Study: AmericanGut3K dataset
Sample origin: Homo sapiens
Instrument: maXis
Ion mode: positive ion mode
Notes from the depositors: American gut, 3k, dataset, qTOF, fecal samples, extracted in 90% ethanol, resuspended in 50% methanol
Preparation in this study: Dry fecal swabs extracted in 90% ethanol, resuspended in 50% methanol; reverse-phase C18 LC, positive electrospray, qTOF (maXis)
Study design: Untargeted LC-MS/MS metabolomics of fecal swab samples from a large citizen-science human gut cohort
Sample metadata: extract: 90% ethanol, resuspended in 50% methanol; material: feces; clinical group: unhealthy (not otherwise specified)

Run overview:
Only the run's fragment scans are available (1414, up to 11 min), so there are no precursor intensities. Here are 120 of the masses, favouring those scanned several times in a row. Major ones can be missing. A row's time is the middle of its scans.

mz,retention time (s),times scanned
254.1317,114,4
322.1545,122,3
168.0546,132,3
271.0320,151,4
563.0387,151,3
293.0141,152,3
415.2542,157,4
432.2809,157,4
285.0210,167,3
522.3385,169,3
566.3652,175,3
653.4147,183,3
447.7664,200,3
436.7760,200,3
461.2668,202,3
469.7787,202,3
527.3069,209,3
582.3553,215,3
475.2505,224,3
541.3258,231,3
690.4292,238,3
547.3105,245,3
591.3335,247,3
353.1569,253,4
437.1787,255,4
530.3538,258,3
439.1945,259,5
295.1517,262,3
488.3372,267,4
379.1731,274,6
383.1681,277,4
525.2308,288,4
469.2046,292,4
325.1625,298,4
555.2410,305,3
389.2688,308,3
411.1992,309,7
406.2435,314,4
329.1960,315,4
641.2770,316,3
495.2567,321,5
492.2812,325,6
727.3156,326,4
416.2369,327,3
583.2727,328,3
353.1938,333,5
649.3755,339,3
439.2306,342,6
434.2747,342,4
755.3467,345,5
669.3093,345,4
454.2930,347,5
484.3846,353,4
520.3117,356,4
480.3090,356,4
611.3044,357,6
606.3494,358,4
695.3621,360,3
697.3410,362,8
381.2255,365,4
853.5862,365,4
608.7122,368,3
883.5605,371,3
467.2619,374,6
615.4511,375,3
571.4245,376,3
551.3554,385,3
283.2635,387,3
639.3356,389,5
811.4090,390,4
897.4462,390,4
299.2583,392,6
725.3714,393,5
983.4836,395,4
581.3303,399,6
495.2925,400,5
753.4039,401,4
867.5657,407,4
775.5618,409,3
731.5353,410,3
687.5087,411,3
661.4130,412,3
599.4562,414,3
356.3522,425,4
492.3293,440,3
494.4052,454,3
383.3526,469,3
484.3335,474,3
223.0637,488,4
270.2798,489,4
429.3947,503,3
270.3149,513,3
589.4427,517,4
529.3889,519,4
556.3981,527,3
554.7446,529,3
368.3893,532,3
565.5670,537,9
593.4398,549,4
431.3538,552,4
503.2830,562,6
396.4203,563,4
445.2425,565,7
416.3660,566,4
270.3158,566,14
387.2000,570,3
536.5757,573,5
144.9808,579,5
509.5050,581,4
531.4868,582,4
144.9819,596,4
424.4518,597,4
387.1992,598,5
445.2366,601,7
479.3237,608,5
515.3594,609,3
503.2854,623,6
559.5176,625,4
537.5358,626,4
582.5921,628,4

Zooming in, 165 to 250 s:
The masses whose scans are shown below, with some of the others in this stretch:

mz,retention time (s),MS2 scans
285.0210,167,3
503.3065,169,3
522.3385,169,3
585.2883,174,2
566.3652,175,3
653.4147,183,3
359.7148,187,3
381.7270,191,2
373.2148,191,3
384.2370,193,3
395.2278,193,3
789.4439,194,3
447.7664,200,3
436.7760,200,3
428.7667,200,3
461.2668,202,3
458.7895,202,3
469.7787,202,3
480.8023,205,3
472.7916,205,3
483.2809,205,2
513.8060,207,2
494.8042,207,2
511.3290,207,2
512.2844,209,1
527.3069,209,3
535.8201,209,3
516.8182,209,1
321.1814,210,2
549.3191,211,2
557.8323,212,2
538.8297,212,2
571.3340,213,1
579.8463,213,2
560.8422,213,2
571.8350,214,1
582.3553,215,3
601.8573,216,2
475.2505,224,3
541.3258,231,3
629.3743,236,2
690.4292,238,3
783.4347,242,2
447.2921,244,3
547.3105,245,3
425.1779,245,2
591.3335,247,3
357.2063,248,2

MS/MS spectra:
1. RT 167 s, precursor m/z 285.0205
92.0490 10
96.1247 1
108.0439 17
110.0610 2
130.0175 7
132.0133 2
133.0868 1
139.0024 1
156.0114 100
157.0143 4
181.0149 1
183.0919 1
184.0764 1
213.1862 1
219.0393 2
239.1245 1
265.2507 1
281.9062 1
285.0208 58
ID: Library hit: Sulfachloropyridazine; C10H9ClN4O2S; [M+H]+; Nc1ccc(S(=O)(=O)Nc2ccc(Cl)nn2)cc1. Alternative with the same formula: Sulfaclozine (Nc1ccc(S(=O)(=O)Nc2cncc(Cl)n2)cc1).
Peak formulas, by exact mass:
92.0490 = C6H6N+
108.0439 = C6H6NO+
156.0114 = C6H6NO2S+
285.0208 = C10H10ClN4O2S+ precursor

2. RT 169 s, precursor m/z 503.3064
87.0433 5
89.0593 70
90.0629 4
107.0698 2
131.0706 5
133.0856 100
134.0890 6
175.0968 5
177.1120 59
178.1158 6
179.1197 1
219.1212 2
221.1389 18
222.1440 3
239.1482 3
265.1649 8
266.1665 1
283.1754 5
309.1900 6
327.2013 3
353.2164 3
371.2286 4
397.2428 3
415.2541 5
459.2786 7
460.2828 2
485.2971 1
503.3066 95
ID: [M+H]+, C22H46O12, OCCOCCOCCOCCOCCOCCOCCOCCOCCOCCOCCO, undecaethylene glycol [level 2].
Peak formulas, by exact mass:
87.0433 = C4H7O2+
89.0593 = C4H9O2+ from *CCOCCO
107.0698 = C4H11O3+ from *OCCOCCO
131.0706 = C6H11O3+
133.0856 = C6H13O3+ from *CCOCCOCCO
175.0968 = C8H15O4+
177.1120 = C8H17O4+ from *CCOCCOCCOCCO
221.1389 = C10H21O5+ from *CCOCCOCCOCCOCCO
239.1482 = C10H23O6+ from *OCCOCCOCCOCCOCCO
265.1649 = C12H25O6+ from *CCOCCOCCOCCOCCOCCO
283.1754 = C12H27O7+ from *OCCOCCOCCOCCOCCOCCO
327.2013 = C14H31O8+ from *OCCOCCOCCOCCOCCOCCOCCO
503.3066 = C22H47O12+ precursor

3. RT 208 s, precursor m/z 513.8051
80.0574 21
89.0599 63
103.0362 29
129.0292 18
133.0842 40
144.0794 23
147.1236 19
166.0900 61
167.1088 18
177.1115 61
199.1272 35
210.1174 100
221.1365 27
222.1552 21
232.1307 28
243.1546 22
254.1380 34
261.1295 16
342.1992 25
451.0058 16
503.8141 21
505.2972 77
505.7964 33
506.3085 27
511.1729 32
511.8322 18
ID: Fragments with one fitting formula: 147.1236 C5H15N4O+, 89.0599 C4H9O2+. Often a marker: 89.0599 (polyethylene glycol unit); isomers are possible. No confident formula. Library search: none.

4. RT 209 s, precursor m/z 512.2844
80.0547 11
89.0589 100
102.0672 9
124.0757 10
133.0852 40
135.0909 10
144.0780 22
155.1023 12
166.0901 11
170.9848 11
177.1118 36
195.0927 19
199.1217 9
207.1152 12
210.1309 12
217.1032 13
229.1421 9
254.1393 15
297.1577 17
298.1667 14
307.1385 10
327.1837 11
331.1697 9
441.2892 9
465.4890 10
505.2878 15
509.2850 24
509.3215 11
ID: Best ion formula, uncertain: C26H42NO9+. This ion alone may not settle the call. (p = 0.68).
Peak formulas, by exact mass:
89.0589 = C4H9O2+
133.0852 = C6H13O3+
177.1118 = C8H17O4+
207.1152 = C16H15+
229.1421 = C12H21O4+
254.1393 = C13H20NO4+
297.1577 = C15H23NO5+•
307.1385 = C13H23O8+

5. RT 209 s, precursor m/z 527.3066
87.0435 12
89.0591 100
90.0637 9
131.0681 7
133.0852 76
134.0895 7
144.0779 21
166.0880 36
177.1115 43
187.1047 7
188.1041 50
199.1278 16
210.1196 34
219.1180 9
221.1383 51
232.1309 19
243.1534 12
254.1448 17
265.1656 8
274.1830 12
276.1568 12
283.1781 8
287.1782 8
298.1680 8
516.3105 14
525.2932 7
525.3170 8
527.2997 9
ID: Best ion formula, uncertain: C24H47O12+. This scan alone may not settle the call. (p = 0.88).
Structure candidates for C24H46O12 [M+H]+, most likely first:
C#COCCOCCOCCOCCOCCOCCOCCOCCOCCOCCOCCO: 11%
C=C(C)C(=O)OCCOCCOCCOCCOCCOCCOCCOCCOCCOCCO: 5%
none of these: 84%
Peak formulas, by exact mass:
87.0435 = C4H7O2+
89.0591 = C4H9O2+
133.0852 = C6H13O3+
177.1115 = C8H17O4+
221.1383 = C10H21O5+
265.1656 = C12H25O6+
287.1782 = C22H23+

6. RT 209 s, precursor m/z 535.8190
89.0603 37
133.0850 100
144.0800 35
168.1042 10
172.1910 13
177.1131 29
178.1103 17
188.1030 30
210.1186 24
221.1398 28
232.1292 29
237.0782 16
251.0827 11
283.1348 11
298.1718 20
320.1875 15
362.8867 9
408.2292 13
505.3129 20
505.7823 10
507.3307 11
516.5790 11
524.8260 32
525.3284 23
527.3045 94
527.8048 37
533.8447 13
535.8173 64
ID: Fragments with one fitting formula: 144.0800 C10H10N+, 89.0603 C4H9O2+. Often a marker: 89.0603 (polyethylene glycol unit); isomers are possible. No confident formula. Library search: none.

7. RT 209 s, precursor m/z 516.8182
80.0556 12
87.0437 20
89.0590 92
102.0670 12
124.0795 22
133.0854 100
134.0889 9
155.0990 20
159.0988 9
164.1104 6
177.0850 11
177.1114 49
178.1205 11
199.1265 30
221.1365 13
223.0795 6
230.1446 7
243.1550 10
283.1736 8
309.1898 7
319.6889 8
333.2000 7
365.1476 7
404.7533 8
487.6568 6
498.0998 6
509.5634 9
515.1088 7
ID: Fragments with one fitting formula: 89.0590 C4H9O2+, 87.0437 C4H7O2+. Often a marker: 89.0590 (polyethylene glycol unit); isomers are possible. No confident formula. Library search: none.

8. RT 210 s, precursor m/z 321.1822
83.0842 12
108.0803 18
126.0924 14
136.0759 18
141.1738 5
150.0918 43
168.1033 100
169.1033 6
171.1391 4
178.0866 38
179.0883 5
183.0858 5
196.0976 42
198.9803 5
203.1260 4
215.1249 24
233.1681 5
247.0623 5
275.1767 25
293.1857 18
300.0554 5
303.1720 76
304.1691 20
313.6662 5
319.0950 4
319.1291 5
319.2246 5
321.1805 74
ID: Best ion formula, uncertain: C17H25N2O4+. This scan alone may not settle the call.

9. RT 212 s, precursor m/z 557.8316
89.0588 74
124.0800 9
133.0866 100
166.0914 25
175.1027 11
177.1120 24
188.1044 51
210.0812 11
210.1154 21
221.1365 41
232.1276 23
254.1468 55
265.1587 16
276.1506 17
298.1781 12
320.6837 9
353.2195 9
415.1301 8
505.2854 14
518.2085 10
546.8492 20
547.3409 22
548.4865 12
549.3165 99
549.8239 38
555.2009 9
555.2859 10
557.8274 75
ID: Fragments with one fitting formula: 133.0866 C6H13O3+, 89.0588 C4H9O2+. Often a marker: 133.0866 (polyethylene glycol unit), 89.0588 (polyethylene glycol unit); isomers are possible. No confident formula. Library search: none.

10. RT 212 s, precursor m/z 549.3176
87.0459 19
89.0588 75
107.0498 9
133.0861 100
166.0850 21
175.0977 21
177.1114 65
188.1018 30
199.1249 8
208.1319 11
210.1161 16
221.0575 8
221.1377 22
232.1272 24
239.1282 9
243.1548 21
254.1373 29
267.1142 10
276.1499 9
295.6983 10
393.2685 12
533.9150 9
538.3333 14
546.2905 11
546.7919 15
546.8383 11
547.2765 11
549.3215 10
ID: Fragments with one fitting formula: 133.0861 C6H13O3+, 107.0498 C7H7O+, 89.0588 C4H9O2+. Often a marker: 133.0861 (polyethylene glycol unit), 89.0588 (polyethylene glycol unit); isomers are possible. No confident formula. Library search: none.

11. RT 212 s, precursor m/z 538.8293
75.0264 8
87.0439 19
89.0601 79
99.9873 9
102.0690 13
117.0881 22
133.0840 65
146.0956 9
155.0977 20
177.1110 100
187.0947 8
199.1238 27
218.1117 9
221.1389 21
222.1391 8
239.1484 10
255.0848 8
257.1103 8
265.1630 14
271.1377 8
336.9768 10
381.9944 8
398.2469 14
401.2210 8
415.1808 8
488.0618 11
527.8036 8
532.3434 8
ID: Fragments with one fitting formula: 146.0956 C10H12N+, 89.0601 C4H9O2+, 87.0439 C4H7O2+. Often a marker: 89.0601 (polyethylene glycol unit); isomers are possible. No confident formula. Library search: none.

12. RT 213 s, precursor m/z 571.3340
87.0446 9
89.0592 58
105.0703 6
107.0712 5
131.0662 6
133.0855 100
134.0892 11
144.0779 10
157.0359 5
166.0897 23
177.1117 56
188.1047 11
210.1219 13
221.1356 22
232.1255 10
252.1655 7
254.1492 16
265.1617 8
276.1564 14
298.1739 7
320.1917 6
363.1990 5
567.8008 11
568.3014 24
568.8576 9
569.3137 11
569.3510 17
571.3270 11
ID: Fragments with one fitting formula: 105.0703 C8H9+, 89.0592 C4H9O2+, 87.0446 C4H7O2+. Often a marker: 89.0592 (polyethylene glycol unit); isomers are possible. No confident formula. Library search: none.

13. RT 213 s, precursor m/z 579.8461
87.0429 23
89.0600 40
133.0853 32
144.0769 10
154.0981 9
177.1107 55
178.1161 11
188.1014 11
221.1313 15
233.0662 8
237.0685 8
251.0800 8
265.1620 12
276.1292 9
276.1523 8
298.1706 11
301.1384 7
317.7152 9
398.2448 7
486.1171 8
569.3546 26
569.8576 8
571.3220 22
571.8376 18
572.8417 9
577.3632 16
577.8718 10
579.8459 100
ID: Fragments with one fitting formula: 89.0600 C4H9O2+, 87.0429 C4H7O2+. Often a marker: 89.0600 (polyethylene glycol unit); isomers are possible. No confident formula. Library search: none.

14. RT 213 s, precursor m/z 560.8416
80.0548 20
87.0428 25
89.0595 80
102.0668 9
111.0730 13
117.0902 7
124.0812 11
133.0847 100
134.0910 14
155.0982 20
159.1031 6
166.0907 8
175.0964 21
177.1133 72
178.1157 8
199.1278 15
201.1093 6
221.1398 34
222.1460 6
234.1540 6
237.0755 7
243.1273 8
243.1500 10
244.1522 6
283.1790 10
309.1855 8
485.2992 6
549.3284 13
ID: Fragments with one fitting formula: 89.0595 C4H9O2+. Often a marker: 89.0595 (polyethylene glycol unit); isomers are possible. No confident formula. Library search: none.

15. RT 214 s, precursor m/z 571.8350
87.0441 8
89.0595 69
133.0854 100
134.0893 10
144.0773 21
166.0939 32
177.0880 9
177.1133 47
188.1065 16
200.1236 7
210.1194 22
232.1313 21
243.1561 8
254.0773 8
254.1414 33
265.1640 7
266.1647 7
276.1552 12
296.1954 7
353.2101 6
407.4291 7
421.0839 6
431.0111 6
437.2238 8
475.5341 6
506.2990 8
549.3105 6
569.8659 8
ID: Fragments with one fitting formula: 89.0595 C4H9O2+, 87.0441 C4H7O2+. Often a marker: 89.0595 (polyethylene glycol unit); isomers are possible. No confident formula. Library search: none.

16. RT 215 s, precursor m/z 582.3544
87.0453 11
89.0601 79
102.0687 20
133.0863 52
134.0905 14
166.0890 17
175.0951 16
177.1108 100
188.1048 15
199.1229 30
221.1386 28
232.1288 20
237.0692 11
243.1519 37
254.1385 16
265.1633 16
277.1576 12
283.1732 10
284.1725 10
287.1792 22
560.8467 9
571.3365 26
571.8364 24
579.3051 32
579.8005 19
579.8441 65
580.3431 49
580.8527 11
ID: Fragments with one fitting formula: 133.0863 C6H13O3+, 89.0601 C4H9O2+. Often a marker: 133.0863 (polyethylene glycol unit), 89.0601 (polyethylene glycol unit); isomers are possible. No confident formula. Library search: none.

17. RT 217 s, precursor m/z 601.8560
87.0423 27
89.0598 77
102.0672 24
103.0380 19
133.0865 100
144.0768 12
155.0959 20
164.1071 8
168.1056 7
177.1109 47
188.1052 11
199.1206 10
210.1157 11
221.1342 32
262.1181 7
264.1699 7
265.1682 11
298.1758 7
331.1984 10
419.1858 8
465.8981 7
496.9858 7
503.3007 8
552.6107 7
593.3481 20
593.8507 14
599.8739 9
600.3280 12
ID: Fragments with one fitting formula: 164.1071 C10H14NO+, 133.0865 C6H13O3+, 103.0380 C4H7O3+, 89.0598 C4H9O2+. Often a marker: 133.0865 (polyethylene glycol unit), 89.0598 (polyethylene glycol unit); isomers are possible. No confident formula. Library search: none.

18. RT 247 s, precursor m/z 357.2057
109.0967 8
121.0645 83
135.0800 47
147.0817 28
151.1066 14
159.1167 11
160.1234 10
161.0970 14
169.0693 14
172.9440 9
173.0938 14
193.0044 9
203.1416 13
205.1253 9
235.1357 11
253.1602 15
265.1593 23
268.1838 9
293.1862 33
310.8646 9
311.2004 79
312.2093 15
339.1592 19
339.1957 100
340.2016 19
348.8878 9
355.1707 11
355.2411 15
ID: Composition C22H29O4+; not identified further. (p = 1.00).
Structure candidates for C22H28O4 [M+H]+, most likely first:
CC1CC2C3CCC4=CC(=O)C=CC4(C)C3CCC2(C)C1C(=O)C(=O)O: 12%
CC(=O)C1(OC=O)CCC2C3CCC4=CC(=O)C=CC4(C)C3CCC21C: 9%
CC1CC2C(CCC3(C)C(C(=O)C(=O)O)CCC23)C2(C)C=CC(=O)C=C12: 9%
none of these: 70%
Peak formulas, by exact mass:
121.0645 = C8H9O+
135.0800 = C9H11O+
159.1167 = C12H15+
203.1416 = C14H19O+
265.1593 = C19H21O+ (loss of C3H8O3)
311.2004 = C21H27O2+ (loss of CH2O2)
312.2093 = C21H28O2+•
339.1957 = C22H27O3+ (loss of H2O)

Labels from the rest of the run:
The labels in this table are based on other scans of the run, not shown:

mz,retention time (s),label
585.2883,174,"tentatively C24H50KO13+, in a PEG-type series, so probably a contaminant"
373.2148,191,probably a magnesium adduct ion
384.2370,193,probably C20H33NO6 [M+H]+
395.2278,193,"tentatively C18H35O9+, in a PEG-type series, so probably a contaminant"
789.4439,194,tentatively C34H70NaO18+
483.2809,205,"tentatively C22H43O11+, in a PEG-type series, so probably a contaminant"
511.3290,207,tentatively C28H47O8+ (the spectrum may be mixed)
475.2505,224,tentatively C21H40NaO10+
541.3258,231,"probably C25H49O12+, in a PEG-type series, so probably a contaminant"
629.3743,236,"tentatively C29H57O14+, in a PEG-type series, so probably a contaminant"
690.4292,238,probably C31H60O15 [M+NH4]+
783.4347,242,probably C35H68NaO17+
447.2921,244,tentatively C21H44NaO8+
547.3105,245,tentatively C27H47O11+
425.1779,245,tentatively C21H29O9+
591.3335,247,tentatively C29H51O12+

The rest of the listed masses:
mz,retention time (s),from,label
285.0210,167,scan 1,"putatively Sulfachloropyridazine or an isomer, C10H9ClN4O2S [M+H]+, often an added standard"
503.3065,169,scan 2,"putatively undecaethylene glycol, C22H46O12 [M+H]+, usually a lab contaminant"
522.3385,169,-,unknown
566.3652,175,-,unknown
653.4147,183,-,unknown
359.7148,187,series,"likely a PEG-type polymer or detergent, one of a series with steps of C2H4O"
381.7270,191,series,"likely a PEG-type polymer or detergent, one of a series with steps of C2H4O"
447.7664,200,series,"likely a PEG-type polymer or detergent, one of a series with steps of C2H4O"
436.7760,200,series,"likely a PEG-type polymer or detergent, one of a series with steps of C2H4O"
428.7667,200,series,"likely a PEG-type polymer or detergent, one of a series with steps of C2H4O"
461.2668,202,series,"likely a PEG-type polymer or detergent, one of a series with steps of C2H4O"
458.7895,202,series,"likely a PEG-type polymer or detergent, one of a series with steps of C2H4O"
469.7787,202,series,"likely a PEG-type polymer or detergent, one of a series with steps of C2H4O"
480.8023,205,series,"likely a PEG-type polymer or detergent, one of a series with steps of C2H4O"
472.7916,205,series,"likely a PEG-type polymer or detergent, one of a series with steps of C2H4O"
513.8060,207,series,"likely a PEG-type polymer or detergent, one of a series with steps of C2H4O"
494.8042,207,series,"likely a PEG-type polymer or detergent, one of a series with steps of C2H4O"
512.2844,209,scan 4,tentatively C26H42NO9+
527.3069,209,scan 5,"tentatively C24H47O12+, in a PEG-type series, so probably a contaminant"
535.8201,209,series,"likely a PEG-type polymer or detergent, one of a series with steps of C2H4O"
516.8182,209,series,"likely a PEG-type polymer or detergent, one of a series with steps of C2H4O"
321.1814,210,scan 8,tentatively C17H25N2O4+
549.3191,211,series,"likely a PEG-type polymer or detergent, one of a series with steps of C2H4O"
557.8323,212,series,"likely a PEG-type polymer or detergent, one of a series with steps of C2H4O"
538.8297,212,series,"likely a PEG-type polymer or detergent, one of a series with steps of C2H4O"
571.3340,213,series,"likely a PEG-type polymer or detergent, one of a series with steps of C2H4O"
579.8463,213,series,"likely a PEG-type polymer or detergent, one of a series with steps of C2H4O"
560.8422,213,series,"likely a PEG-type polymer or detergent, one of a series with steps of C2H4O"
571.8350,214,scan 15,unknown
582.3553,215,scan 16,unknown
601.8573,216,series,"likely a PEG-type polymer or detergent, one of a series with steps of C2H4O"
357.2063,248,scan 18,C22H29O4+